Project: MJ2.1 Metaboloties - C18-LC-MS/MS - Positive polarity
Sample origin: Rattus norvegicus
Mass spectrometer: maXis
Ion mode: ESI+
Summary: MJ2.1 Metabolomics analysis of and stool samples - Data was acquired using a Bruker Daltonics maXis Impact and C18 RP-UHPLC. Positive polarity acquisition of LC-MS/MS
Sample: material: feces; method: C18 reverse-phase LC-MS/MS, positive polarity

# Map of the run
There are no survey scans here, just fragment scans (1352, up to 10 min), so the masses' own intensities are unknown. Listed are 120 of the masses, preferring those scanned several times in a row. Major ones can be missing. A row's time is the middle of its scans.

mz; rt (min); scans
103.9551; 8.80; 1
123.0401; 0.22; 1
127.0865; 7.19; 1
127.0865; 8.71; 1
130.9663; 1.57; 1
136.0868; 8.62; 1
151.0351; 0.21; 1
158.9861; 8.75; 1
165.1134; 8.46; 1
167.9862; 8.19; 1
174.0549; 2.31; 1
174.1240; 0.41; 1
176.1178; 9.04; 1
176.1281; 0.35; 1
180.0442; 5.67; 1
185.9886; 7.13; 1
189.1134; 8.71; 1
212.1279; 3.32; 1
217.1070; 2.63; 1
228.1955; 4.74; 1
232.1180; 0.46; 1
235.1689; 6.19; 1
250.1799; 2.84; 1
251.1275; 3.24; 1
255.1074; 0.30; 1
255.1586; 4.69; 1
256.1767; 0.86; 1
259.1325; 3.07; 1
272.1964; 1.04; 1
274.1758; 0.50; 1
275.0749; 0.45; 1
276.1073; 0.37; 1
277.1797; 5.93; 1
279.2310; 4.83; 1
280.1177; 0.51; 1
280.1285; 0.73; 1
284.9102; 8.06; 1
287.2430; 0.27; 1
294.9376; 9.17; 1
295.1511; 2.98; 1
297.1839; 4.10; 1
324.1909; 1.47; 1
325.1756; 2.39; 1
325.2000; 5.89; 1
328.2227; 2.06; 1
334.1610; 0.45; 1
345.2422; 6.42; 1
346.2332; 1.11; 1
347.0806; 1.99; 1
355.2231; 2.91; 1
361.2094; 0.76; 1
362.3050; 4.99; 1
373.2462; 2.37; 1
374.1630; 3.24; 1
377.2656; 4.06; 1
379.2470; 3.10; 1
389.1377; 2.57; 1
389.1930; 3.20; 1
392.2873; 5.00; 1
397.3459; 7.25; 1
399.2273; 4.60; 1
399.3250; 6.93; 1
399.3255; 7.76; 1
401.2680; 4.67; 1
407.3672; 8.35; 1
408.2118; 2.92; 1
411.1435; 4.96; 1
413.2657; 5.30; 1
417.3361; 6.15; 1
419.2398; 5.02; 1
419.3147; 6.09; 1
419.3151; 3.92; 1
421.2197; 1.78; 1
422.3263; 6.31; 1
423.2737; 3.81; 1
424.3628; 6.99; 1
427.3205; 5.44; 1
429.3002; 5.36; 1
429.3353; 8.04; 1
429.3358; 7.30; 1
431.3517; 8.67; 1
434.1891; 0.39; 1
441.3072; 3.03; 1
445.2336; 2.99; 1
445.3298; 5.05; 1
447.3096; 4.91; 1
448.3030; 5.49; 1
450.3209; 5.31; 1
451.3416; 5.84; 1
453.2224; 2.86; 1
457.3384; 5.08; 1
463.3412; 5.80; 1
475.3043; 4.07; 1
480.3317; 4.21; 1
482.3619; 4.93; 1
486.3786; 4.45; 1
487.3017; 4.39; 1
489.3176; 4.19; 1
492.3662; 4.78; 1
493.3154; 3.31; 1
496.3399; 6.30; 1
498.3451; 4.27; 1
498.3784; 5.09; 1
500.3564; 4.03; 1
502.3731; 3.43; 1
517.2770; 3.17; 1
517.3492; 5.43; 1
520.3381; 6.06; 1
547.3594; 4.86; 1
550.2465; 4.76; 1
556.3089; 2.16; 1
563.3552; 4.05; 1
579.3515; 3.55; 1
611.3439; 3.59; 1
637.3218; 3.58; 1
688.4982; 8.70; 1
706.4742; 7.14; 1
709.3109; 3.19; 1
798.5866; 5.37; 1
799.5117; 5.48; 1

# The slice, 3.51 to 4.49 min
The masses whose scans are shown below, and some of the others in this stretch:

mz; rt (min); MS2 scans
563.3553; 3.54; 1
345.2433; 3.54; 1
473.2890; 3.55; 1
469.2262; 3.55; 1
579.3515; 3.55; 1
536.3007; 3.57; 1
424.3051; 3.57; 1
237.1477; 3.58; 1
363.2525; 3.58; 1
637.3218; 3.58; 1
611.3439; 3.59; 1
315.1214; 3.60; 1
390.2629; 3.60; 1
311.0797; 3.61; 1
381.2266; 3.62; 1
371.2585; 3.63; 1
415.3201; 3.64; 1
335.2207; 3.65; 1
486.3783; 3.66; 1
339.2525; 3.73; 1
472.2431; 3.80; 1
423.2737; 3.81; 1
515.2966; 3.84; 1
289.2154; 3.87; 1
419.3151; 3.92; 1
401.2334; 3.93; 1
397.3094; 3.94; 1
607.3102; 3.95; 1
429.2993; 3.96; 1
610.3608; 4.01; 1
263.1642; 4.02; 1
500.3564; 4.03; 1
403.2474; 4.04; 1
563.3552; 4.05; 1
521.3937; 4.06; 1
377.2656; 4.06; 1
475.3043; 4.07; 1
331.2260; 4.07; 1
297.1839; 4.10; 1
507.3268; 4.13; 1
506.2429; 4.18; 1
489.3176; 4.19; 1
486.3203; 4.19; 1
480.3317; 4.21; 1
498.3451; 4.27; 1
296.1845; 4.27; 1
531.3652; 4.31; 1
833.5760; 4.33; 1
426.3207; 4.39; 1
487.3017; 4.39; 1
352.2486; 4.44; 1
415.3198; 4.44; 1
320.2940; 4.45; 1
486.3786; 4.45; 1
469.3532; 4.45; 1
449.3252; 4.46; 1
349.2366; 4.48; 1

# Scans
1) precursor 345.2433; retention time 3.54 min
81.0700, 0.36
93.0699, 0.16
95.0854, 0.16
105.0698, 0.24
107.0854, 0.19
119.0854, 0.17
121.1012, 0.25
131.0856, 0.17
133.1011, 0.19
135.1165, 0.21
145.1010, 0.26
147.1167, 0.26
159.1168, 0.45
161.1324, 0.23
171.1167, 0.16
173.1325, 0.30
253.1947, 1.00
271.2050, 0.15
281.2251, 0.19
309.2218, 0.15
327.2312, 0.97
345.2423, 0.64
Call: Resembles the [M+H]+ spectrum of androstanedione (CC12CCC3C(CCC4CC(=O)CCC43C)C1CCC2=O, m/z 289.2162); the precursor differs by +C3H4O. That gives C22H32O3 ([M+H]+). The scaffold is a hypothesis.
Assigned peaks: 345.2423 = precursor; 327.2312 = C22H31O2+; 309.2218 = C22H29O+; 271.2050 = C19H27O+; 253.1947 = C19H25+; 173.1325 = C13H17+; 171.1167 = C13H15+; 161.1324 = C12H17+; 159.1168 = C12H15+; 147.1167 = C11H15+; 145.1010 = C11H13+; 135.1165 = C10H15+; 133.1011 = C10H13+; 131.0856 = C10H11+; 121.1012 = C9H13+; 119.0854 = C9H11+; 107.0854 = C8H11+; 105.0698 = C8H9+; 95.0854 = C7H11+; 93.0699 = C7H9+; 81.0700 = C6H9+

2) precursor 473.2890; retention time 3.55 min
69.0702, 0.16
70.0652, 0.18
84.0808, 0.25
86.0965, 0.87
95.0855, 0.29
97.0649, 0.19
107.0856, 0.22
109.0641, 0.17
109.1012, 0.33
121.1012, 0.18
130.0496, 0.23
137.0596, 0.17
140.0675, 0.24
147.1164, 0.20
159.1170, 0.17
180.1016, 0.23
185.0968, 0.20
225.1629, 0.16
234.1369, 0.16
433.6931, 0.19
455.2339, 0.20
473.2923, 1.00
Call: Fragments with one fitting formula: 159.1170 C12H15+, 147.1164 C11H15+, 130.0496 C5H8NO3+, 121.1012 C9H13+, 109.1012 C8H13+, 107.0856 C8H11+, 97.0649 C6H9O+, 95.0855 C7H11+, 86.0965 C5H12N+, 84.0808 C5H10N+, 70.0652 C4H8N+, 69.0702 C5H9+. No confident formula. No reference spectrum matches.

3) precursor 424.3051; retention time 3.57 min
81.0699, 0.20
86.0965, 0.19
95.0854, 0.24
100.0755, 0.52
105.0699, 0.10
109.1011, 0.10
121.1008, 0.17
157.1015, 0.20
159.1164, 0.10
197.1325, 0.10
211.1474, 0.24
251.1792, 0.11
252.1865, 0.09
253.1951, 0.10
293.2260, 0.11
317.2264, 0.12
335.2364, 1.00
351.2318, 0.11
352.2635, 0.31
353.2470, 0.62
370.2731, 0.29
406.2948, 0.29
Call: Ion formula C24H42NO5+; adduct and structure open. Likely class: Steroids and steroid derivatives.
Assigned peaks: 406.2948 = C24H40NO4+; 370.2731 = C24H36NO2+; 353.2470 = C24H33O2+; 352.2635 = C24H34NO+; 335.2364 = C24H31O+; 293.2260 = C22H29+; 211.1474 = C16H19+; 197.1325 = C15H17+; 159.1164 = C12H15+; 157.1015 = C12H13+; 121.1008 = C9H13+; 109.1011 = C8H13+; 105.0699 = C8H9+; 100.0755 = C5H10NO+; 95.0854 = C7H11+; 86.0965 = C5H12N+; 81.0699 = C6H9+

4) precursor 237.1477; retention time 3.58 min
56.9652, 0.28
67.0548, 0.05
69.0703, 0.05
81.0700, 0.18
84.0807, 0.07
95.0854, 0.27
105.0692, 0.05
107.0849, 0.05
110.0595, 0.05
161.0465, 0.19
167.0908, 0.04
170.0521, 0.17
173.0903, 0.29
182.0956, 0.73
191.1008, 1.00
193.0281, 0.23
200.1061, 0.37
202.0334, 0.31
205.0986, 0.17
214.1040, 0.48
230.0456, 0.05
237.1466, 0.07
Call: Best ion formula, uncertain: C14H21O3+. The call may need more than this one scan. Much of the strong signal is not assigned to this ion.

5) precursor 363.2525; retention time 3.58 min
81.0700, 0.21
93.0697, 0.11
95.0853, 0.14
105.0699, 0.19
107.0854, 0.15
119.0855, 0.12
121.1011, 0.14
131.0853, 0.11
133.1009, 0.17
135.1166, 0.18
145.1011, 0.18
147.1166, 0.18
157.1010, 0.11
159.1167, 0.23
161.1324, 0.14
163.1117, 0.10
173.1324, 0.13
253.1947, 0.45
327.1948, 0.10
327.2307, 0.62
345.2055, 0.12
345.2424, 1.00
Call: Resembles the [M+H-H2O]+ spectrum of aphidicolin (CC1(CO)C(O)CCC2(C)C1CCC1CC3CC12CCC3(O)CO, m/z 321.2424); the precursor differs by +C2H2O. That gives C22H35O4+. The formula is firmer than the structure.
Assigned peaks: 345.2424 = C22H33O3+; 327.2307 = C22H31O2+; 173.1324 = C13H17+; 163.1117 = C11H15O+; 161.1324 = C12H17+; 159.1167 = C12H15+; 157.1010 = C12H13+; 147.1166 = C11H15+; 145.1011 = C11H13+; 135.1166 = C10H15+; 133.1009 = C10H13+; 131.0853 = C10H11+; 121.1011 = C9H13+; 119.0855 = C9H11+; 107.0854 = C8H11+; 105.0699 = C8H9+; 95.0853 = C7H11+; 93.0697 = C7H9+; 81.0700 = C6H9+

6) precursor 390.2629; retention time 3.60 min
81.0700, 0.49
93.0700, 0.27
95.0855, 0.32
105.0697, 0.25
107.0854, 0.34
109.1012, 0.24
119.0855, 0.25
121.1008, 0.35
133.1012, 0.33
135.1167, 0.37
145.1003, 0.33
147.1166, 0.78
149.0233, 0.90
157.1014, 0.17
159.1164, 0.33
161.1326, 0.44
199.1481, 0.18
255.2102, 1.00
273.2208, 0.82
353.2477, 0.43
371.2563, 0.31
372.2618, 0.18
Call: Ion formula C23H36NO4+; adduct and structure open.
Assigned peaks: 273.2208 = C19H29O+; 255.2102 = C19H27+; 199.1481 = C15H19+; 161.1326 = C12H17+; 159.1164 = C12H15+; 157.1014 = C12H13+; 149.0233 = C8H5O3+; 147.1166 = C11H15+; 145.1003 = C11H13+; 135.1167 = C10H15+; 133.1012 = C10H13+; 121.1008 = C9H13+; 119.0855 = C9H11+; 109.1012 = C8H13+; 107.0854 = C8H11+; 105.0697 = C8H9+; 95.0855 = C7H11+; 93.0700 = C7H9+; 81.0700 = C6H9+

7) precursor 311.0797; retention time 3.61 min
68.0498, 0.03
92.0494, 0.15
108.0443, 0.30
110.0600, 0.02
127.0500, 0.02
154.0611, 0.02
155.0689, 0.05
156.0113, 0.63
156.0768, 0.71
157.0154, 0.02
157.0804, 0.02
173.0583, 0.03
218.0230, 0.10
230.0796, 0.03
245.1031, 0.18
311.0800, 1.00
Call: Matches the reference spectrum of Sulfadimethoxine. Formula C12H14N4O4S, ion [M+H]+, structure COc1cc(NS(=O)(=O)c2ccc(N)cc2)nc(OC)n1. Could also be Sulfadoxine (COc1ncnc(NS(=O)(=O)c2ccc(N)cc2)c1OC). Belongs to Benzenoids > Benzene and substituted derivatives.
Assigned peaks: 311.0800 = precursor; 245.1031 = C12H13N4O2+; 218.0230 = C6H8N3O4S+; 156.0768 = C6H10N3O2+; 156.0113 = C6H6NO2S+; 154.0611 = C6H8N3O2+; 127.0500 = C5H7N2O2+; 110.0600 = C6H8NO+; 108.0443 = C6H6NO+; 92.0494 = C6H6N+

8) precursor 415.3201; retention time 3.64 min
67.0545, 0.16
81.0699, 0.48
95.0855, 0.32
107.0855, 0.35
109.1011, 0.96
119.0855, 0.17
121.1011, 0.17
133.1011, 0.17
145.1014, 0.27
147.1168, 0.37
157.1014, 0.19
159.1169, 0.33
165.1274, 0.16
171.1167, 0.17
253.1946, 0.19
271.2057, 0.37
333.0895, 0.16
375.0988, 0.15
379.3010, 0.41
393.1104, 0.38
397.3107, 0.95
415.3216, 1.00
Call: Ion formula C27H43O3+; adduct and structure open. Likely class: Steroids and steroid derivatives.
Assigned peaks: 415.3216 = precursor; 397.3107 = C27H41O2+; 379.3010 = C27H39O+; 271.2057 = C19H27O+; 253.1946 = C19H25+; 171.1167 = C13H15+; 165.1274 = C11H17O+; 159.1169 = C12H15+; 157.1014 = C12H13+; 147.1168 = C11H15+; 145.1014 = C11H13+; 133.1011 = C10H13+; 121.1011 = C9H13+; 119.0855 = C9H11+; 109.1011 = C8H13+; 107.0855 = C8H11+; 95.0855 = C7H11+; 81.0699 = C6H9+; 67.0545 = C5H7+

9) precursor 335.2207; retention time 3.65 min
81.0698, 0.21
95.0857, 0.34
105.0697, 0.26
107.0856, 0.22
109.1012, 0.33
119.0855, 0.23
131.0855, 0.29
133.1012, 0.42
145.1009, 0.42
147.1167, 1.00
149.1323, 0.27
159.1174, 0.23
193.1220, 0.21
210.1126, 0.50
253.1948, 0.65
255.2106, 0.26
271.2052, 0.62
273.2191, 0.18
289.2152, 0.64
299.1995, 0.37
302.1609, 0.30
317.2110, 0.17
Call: Ion C20H31O4+, likely [M+H]+ of C20H30O4; structure open.
Chance of each structure for C20H30O4 [M+H]+: 0.17 Agathic acid, C=C1CCC2C(C)(C(=O)O)CCCC2(C)C1CCC(C)=CC(=O)O; 0.11 C=CC1(C)CC(O)C2(CCC3C(C)(C(=O)O)CCCC3(C)C2=O)C1; 0.07 CC1(C(=O)O)CCCC2(C)C3CCC4CC3(CCC12)CC4C(=O)O; 0.65 something else
Assigned peaks: 317.2110 = C20H29O3+; 299.1995 = C20H27O2+; 289.2152 = C19H29O2+; 271.2052 = C19H27O+; 255.2106 = C19H27+; 253.1948 = C19H25+; 193.1220 = C12H17O2+; 159.1174 = C12H15+; 149.1323 = C11H17+; 147.1167 = C11H15+; 145.1009 = C11H13+; 133.1012 = C10H13+; 131.0855 = C10H11+; 119.0855 = C9H11+; 109.1012 = C8H13+; 107.0856 = C8H11+; 105.0697 = C8H9+; 95.0857 = C7H11+; 81.0698 = C6H9+

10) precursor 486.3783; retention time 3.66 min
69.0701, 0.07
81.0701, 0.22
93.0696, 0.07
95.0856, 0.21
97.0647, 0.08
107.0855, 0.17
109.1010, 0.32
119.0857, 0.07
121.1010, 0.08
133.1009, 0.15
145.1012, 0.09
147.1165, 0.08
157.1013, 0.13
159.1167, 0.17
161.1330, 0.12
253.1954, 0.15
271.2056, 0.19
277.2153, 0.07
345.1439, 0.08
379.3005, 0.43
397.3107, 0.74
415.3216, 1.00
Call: Ion C27H52NO6+, likely [M+NH4]+ of C27H48O6; structure open. Likely class: Steroids and steroid derivatives.
Assigned peaks: 415.3216 = C27H43O3+; 397.3107 = C27H41O2+; 253.1954 = C19H25+; 161.1330 = C12H17+; 159.1167 = C12H15+; 157.1013 = C12H13+; 147.1165 = C11H15+; 145.1012 = C11H13+; 133.1009 = C10H13+; 121.1010 = C9H13+; 119.0857 = C9H11+; 109.1010 = C8H13+; 107.0855 = C8H11+; 97.0647 = C6H9O+; 95.0856 = C7H11+; 93.0696 = C7H9+; 81.0701 = C6H9+; 69.0701 = C5H9+

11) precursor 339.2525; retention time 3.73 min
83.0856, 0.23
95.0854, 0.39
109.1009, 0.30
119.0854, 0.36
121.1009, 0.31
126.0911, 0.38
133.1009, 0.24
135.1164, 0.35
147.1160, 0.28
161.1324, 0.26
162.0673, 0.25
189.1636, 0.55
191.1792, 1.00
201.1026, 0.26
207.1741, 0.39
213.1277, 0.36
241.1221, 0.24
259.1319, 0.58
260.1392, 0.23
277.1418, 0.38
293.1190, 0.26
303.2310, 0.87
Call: Ion C20H35O4+, likely [M+H]+ of C20H34O4; structure open.
Assigned peaks: 303.2310 = C20H31O2+; 207.1741 = C14H23O+; 191.1792 = C14H23+; 189.1636 = C14H21+; 162.0673 = C10H10O2+•; 161.1324 = C12H17+; 147.1160 = C11H15+; 135.1164 = C10H15+; 133.1009 = C10H13+; 121.1009 = C9H13+; 119.0854 = C9H11+; 109.1009 = C8H13+; 95.0854 = C7H11+; 83.0856 = C6H11+

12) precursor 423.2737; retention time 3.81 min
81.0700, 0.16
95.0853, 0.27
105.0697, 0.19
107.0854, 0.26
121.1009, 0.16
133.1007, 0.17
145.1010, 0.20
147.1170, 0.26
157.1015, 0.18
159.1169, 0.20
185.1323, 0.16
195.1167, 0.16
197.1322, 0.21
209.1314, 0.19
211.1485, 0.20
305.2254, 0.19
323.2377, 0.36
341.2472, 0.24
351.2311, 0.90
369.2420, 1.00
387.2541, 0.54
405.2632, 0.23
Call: Level 3: related to the [M+H]+ ion of 3a-7,12-diketo-cholanic-acid, CC(CCC(=O)O)C1CCC2C3C(=O)CC4CC(O)CCC4(C)C3CC(=O)C12C, with +H2O (+18.0106 Da). That gives C24H39O6+. Suggests water added: a hydrated form, or a less dehydrated ion of the same compound. Treat the relationship as a lead only.
Assigned peaks: 405.2632 = C24H37O5+; 387.2541 = C24H35O4+; 369.2420 = C24H33O3+; 351.2311 = C24H31O2+; 341.2472 = C23H33O2+; 323.2377 = C23H31O+; 305.2254 = C23H29+; 211.1485 = C16H19+; 209.1314 = C16H17+; 197.1322 = C15H17+; 195.1167 = C15H15+; 185.1323 = C14H17+; 159.1169 = C12H15+; 157.1015 = C12H13+; 147.1170 = C11H15+; 145.1010 = C11H13+; 133.1007 = C10H13+; 121.1009 = C9H13+; 107.0854 = C8H11+; 105.0697 = C8H9+; 95.0853 = C7H11+

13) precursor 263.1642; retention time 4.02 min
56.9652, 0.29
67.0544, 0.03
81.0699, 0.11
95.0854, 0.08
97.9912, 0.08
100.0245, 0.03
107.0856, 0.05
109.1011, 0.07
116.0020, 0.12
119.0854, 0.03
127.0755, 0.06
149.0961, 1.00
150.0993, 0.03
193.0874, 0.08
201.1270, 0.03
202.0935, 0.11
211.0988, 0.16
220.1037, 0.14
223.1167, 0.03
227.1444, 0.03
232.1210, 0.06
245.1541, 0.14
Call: Ion C16H23O3+, likely [M+H]+ of C16H22O3; structure open.
Chance of each structure for C16H22O3 [M+H]+: 0.17 CC(=CCc1c(O)cc(C)c(C)c1C)CCC(=O)O; 0.08 Cc1cc(C)c2c(c1C)OC(C)(CCC(=O)O)CC2 (in silico); 0.75 something else
Assigned peaks: 245.1541 = C16H21O2+; 149.0961 = C10H13O+; 127.0755 = C7H11O2+; 109.1011 = C8H13+; 107.0856 = C8H11+; 95.0854 = C7H11+; 81.0699 = C6H9+

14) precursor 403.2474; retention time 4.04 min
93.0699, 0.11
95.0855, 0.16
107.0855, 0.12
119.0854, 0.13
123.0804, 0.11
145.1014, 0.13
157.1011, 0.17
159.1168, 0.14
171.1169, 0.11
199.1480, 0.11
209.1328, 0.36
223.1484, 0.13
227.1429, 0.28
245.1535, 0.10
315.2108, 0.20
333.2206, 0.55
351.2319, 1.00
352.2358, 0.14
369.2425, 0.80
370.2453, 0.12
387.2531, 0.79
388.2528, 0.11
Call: Level 3: related to the [M+H]+ ion of 3a-7,12-diketo-cholanic-acid, CC(CCC(=O)O)C1CCC2C3C(=O)CC4CC(O)CCC4(C)C3CC(=O)C12C, with -H2 (-2.0157 Da). Formula C24H34O5, [M+H]+. The formula is firmer than the structure.
Assigned peaks: 227.1429 = C16H19O+; 223.1484 = C17H19+; 209.1328 = C16H17+; 199.1480 = C15H19+; 171.1169 = C13H15+; 159.1168 = C12H15+; 157.1011 = C12H13+; 145.1014 = C11H13+; 119.0854 = C9H11+; 107.0855 = C8H11+; 95.0855 = C7H11+; 93.0699 = C7H9+

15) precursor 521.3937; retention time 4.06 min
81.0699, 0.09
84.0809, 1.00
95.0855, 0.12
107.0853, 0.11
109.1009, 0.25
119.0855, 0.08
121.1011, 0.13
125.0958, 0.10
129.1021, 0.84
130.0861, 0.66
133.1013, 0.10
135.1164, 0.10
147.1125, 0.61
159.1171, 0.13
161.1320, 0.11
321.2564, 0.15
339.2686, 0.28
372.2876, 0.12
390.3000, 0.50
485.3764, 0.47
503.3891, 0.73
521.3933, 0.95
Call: Ion C30H53N2O5+, likely [M+H]+ of C30H52N2O5; structure open. Likely class: Steroids and steroid derivatives.
Assigned peaks: 521.3933 = precursor; 390.3000 = C24H40NO3+; 161.1320 = C12H17+; 159.1171 = C12H15+; 147.1125 = C6H15N2O2+; 135.1164 = C10H15+; 133.1013 = C10H13+; 130.0861 = C6H12NO2+; 129.1021 = C6H13N2O+; 125.0958 = C8H13O+; 121.1011 = C9H13+; 119.0855 = C9H11+; 109.1009 = C8H13+; 107.0853 = C8H11+; 95.0855 = C7H11+; 84.0809 = C5H10N+; 81.0699 = C6H9+

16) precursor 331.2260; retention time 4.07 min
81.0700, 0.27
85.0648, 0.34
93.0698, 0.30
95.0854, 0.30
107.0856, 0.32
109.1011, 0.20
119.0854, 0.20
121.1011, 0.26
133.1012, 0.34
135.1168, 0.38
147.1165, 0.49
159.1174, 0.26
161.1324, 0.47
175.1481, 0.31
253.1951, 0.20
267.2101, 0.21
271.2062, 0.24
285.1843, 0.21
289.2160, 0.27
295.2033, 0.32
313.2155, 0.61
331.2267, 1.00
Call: Level 3: related to the [M+H-H2O]+ ion of pregnenolone, CC(=O)C1CCC2C3CC=C4CC(O)CCC4(C)C3CCC12C, with +O2 (+31.9898 Da). That gives C21H31O3+. The link is tentative.
Assigned peaks: 331.2267 = precursor; 313.2155 = C21H29O2+; 289.2160 = C19H29O2+; 175.1481 = C13H19+; 161.1324 = C12H17+; 159.1174 = C12H15+; 147.1165 = C11H15+; 135.1168 = C10H15+; 133.1012 = C10H13+; 121.1011 = C9H13+; 119.0854 = C9H11+; 109.1011 = C8H13+; 107.0856 = C8H11+; 95.0854 = C7H11+; 93.0698 = C7H9+; 85.0648 = C5H9O+; 81.0700 = C6H9+

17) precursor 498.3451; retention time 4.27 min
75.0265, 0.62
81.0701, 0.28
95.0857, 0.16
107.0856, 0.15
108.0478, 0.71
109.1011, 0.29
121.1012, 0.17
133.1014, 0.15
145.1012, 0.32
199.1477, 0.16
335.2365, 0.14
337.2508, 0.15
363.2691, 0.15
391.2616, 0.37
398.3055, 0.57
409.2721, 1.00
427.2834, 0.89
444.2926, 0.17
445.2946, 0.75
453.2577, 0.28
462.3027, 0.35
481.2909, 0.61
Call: Ion formula C27H48NO7+; adduct and structure open. Likely class: Steroids and steroid derivatives.
Assigned peaks: 445.2946 = C27H41O5+; 427.2834 = C27H39O4+; 409.2721 = C27H37O3+; 398.3055 = C26H40NO2+; 363.2691 = C26H35O+; 337.2508 = C24H33O+; 335.2365 = C24H31O+; 199.1477 = C15H19+; 145.1012 = C11H13+; 133.1014 = C10H13+; 121.1012 = C9H13+; 109.1011 = C8H13+; 107.0856 = C8H11+; 95.0857 = C7H11+; 81.0701 = C6H9+

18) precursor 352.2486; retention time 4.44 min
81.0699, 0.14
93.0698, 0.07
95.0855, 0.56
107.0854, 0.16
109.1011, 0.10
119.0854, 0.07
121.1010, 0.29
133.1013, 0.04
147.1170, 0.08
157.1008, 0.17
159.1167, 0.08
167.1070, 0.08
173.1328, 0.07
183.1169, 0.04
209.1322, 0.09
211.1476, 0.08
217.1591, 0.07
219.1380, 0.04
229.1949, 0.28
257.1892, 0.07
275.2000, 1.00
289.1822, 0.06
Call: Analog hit: 6-acetyloxy-7-ethenyl-1,4a,7-trimethyl-3,4,4b,5,6,8,10,10a-octahydro-2H-phenanthrene-1-carboxylic acid | C=CC1(C)CC2=CCC3C(C)(C(=O)O)CCCC3(C)C2CC1OC(C)=O | [M+NH4]+ | delta -26.0157 | -C2H2. Formula C20H30O4, [M+NH4]+. The scaffold is a hypothesis.
Assigned peaks: 275.2000 = C18H27O2+; 257.1892 = C18H25O+; 229.1949 = C17H25+; 219.1380 = C14H19O2+; 173.1328 = C13H17+; 167.1070 = C10H15O2+; 159.1167 = C12H15+; 157.1008 = C12H13+; 147.1170 = C11H15+; 133.1013 = C10H13+; 121.1010 = C9H13+; 119.0854 = C9H11+; 109.1011 = C8H13+; 107.0854 = C8H11+; 95.0855 = C7H11+; 93.0698 = C7H9+; 81.0699 = C6H9+

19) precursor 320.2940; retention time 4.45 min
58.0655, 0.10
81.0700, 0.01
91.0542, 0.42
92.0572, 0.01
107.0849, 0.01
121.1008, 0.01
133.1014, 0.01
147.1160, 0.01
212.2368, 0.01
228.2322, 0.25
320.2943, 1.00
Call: Ion C21H38NO+, likely [M]+ of C21H38NO; structure open. Likely class: Benzene and substituted derivatives.
Chance of each structure for C21H38NO [M]+: 0.48 benzyl-(12-hydroxydodecyl)-dimethylazanium, C[N+](C)(CCCCCCCCCCCCO)Cc1ccccc1; 0.12 benzyl-(2-hydroxydodecyl)-dimethylazanium, CCCCCCCCCCC(O)C[N+](C)(C)Cc1ccccc1; 0.10 benzyl-(11-hydroxydodecyl)-dimethylazanium, CC(O)CCCCCCCCCC[N+](C)(C)Cc1ccccc1; 0.30 something else
Assigned peaks: 320.2943 = precursor; 228.2322 = C14H30NO+; 91.0542 = C7H7+; 58.0655 = C3H8N+

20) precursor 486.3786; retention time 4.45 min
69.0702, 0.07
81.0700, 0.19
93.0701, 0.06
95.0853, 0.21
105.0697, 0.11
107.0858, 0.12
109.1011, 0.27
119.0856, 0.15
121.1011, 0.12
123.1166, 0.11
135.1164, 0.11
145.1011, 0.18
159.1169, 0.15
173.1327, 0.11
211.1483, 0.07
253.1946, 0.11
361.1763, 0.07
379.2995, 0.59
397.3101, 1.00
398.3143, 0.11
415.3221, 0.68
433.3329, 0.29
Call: Level 3: related to the [M+NH4]+ ion of trihydroxycholestanoic acid, CC(CCCC(C)C1CCC2C3C(O)CC4CC(O)CCC4(C)C3CC(O)C12C)C(=O)O, with +H2O (+18.0106 Da). That gives C27H52NO6+. The formula is firmer than the structure.
Assigned peaks: 433.3329 = C27H45O4+; 415.3221 = C27H43O3+; 397.3101 = C27H41O2+; 253.1946 = C19H25+; 173.1327 = C13H17+; 159.1169 = C12H15+; 145.1011 = C11H13+; 135.1164 = C10H15+; 123.1166 = C9H15+; 121.1011 = C9H13+; 119.0856 = C9H11+; 109.1011 = C8H13+; 107.0858 = C8H11+; 105.0697 = C8H9+; 95.0853 = C7H11+; 93.0701 = C7H9+; 81.0700 = C6H9+

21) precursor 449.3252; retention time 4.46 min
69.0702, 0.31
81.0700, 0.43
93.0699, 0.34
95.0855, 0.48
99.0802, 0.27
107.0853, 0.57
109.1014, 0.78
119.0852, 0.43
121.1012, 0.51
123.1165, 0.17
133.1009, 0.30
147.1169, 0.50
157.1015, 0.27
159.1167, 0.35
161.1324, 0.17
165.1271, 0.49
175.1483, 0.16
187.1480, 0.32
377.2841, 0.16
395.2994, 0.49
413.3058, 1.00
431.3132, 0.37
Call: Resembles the [M+H-H2O]+ spectrum of cholic acid (CC(CCC(=O)O)C1CCC2C3C(O)CC4CC(O)CCC4(C)C3CC(O)C12C, m/z 391.2843); the precursor differs by +C3H6O. Ion formula C27H45O5+. The link is tentative.
Assigned peaks: 431.3132 = C27H43O4+; 413.3058 = C27H41O3+; 187.1480 = C14H19+; 175.1483 = C13H19+; 165.1271 = C11H17O+; 161.1324 = C12H17+; 159.1167 = C12H15+; 157.1015 = C12H13+; 147.1169 = C11H15+; 133.1009 = C10H13+; 121.1012 = C9H13+; 119.0852 = C9H11+; 109.1014 = C8H13+; 107.0853 = C8H11+; 95.0855 = C7H11+; 93.0699 = C7H9+; 81.0700 = C6H9+; 69.0702 = C5H9+

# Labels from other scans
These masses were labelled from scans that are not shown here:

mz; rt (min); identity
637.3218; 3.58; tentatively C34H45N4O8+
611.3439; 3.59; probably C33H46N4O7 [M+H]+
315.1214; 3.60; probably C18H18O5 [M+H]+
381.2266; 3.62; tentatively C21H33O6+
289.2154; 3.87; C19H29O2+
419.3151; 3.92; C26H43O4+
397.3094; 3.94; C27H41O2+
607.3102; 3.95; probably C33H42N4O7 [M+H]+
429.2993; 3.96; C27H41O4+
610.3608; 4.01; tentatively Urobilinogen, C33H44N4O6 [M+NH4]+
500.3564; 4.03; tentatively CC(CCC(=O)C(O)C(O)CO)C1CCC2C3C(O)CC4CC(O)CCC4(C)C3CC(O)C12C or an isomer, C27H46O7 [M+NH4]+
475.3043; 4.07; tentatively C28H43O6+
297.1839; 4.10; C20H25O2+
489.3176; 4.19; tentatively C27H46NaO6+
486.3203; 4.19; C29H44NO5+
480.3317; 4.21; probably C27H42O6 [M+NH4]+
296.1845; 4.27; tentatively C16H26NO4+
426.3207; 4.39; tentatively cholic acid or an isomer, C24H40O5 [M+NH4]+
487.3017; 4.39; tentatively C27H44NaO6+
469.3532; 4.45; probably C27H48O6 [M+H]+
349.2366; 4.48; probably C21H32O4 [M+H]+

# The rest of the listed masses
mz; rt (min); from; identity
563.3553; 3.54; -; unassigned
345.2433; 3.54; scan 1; probably C22H32O3 [M+H]+
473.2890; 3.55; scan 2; unassigned
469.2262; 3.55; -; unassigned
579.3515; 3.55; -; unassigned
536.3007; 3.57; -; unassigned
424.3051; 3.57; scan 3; C24H42NO5+
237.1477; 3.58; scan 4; tentatively C14H21O3+ (the spectrum may be mixed)
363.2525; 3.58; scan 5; C22H35O4+
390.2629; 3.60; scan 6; C23H36NO4+
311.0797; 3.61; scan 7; putatively Sulfadimethoxine or an isomer, C12H14N4O4S [M+H]+, often an added standard
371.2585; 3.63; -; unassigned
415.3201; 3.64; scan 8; C27H43O3+
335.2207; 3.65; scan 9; probably C20H30O4 [M+H]+
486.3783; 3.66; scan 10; probably C27H48O6 [M+NH4]+
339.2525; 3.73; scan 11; probably C20H34O4 [M+H]+
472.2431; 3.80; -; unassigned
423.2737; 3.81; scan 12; C24H39O6+
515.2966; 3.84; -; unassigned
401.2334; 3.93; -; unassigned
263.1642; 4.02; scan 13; probably C16H22O3 [M+H]+
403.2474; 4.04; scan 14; probably C24H34O5 [M+H]+
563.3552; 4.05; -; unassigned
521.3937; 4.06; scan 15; probably C30H52N2O5 [M+H]+
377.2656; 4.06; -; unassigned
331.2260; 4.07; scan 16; C21H31O3+
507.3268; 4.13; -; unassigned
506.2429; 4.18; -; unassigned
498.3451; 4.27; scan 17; C27H48NO7+
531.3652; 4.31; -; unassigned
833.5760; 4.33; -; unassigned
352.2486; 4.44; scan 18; probably C20H30O4 [M+NH4]+
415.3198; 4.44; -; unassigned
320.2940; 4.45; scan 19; probably C21H38NO [M]+
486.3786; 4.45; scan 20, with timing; probably [M+NH4]+ of the molecule that gives 469.3532 (C27H48O6)
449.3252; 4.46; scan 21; C27H45O5+

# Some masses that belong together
- At 4.45 min, 2 masses probably come from one molecule, C27H48O6: 469.3532 [M+H]+ and 486.3786 [M+NH4]+.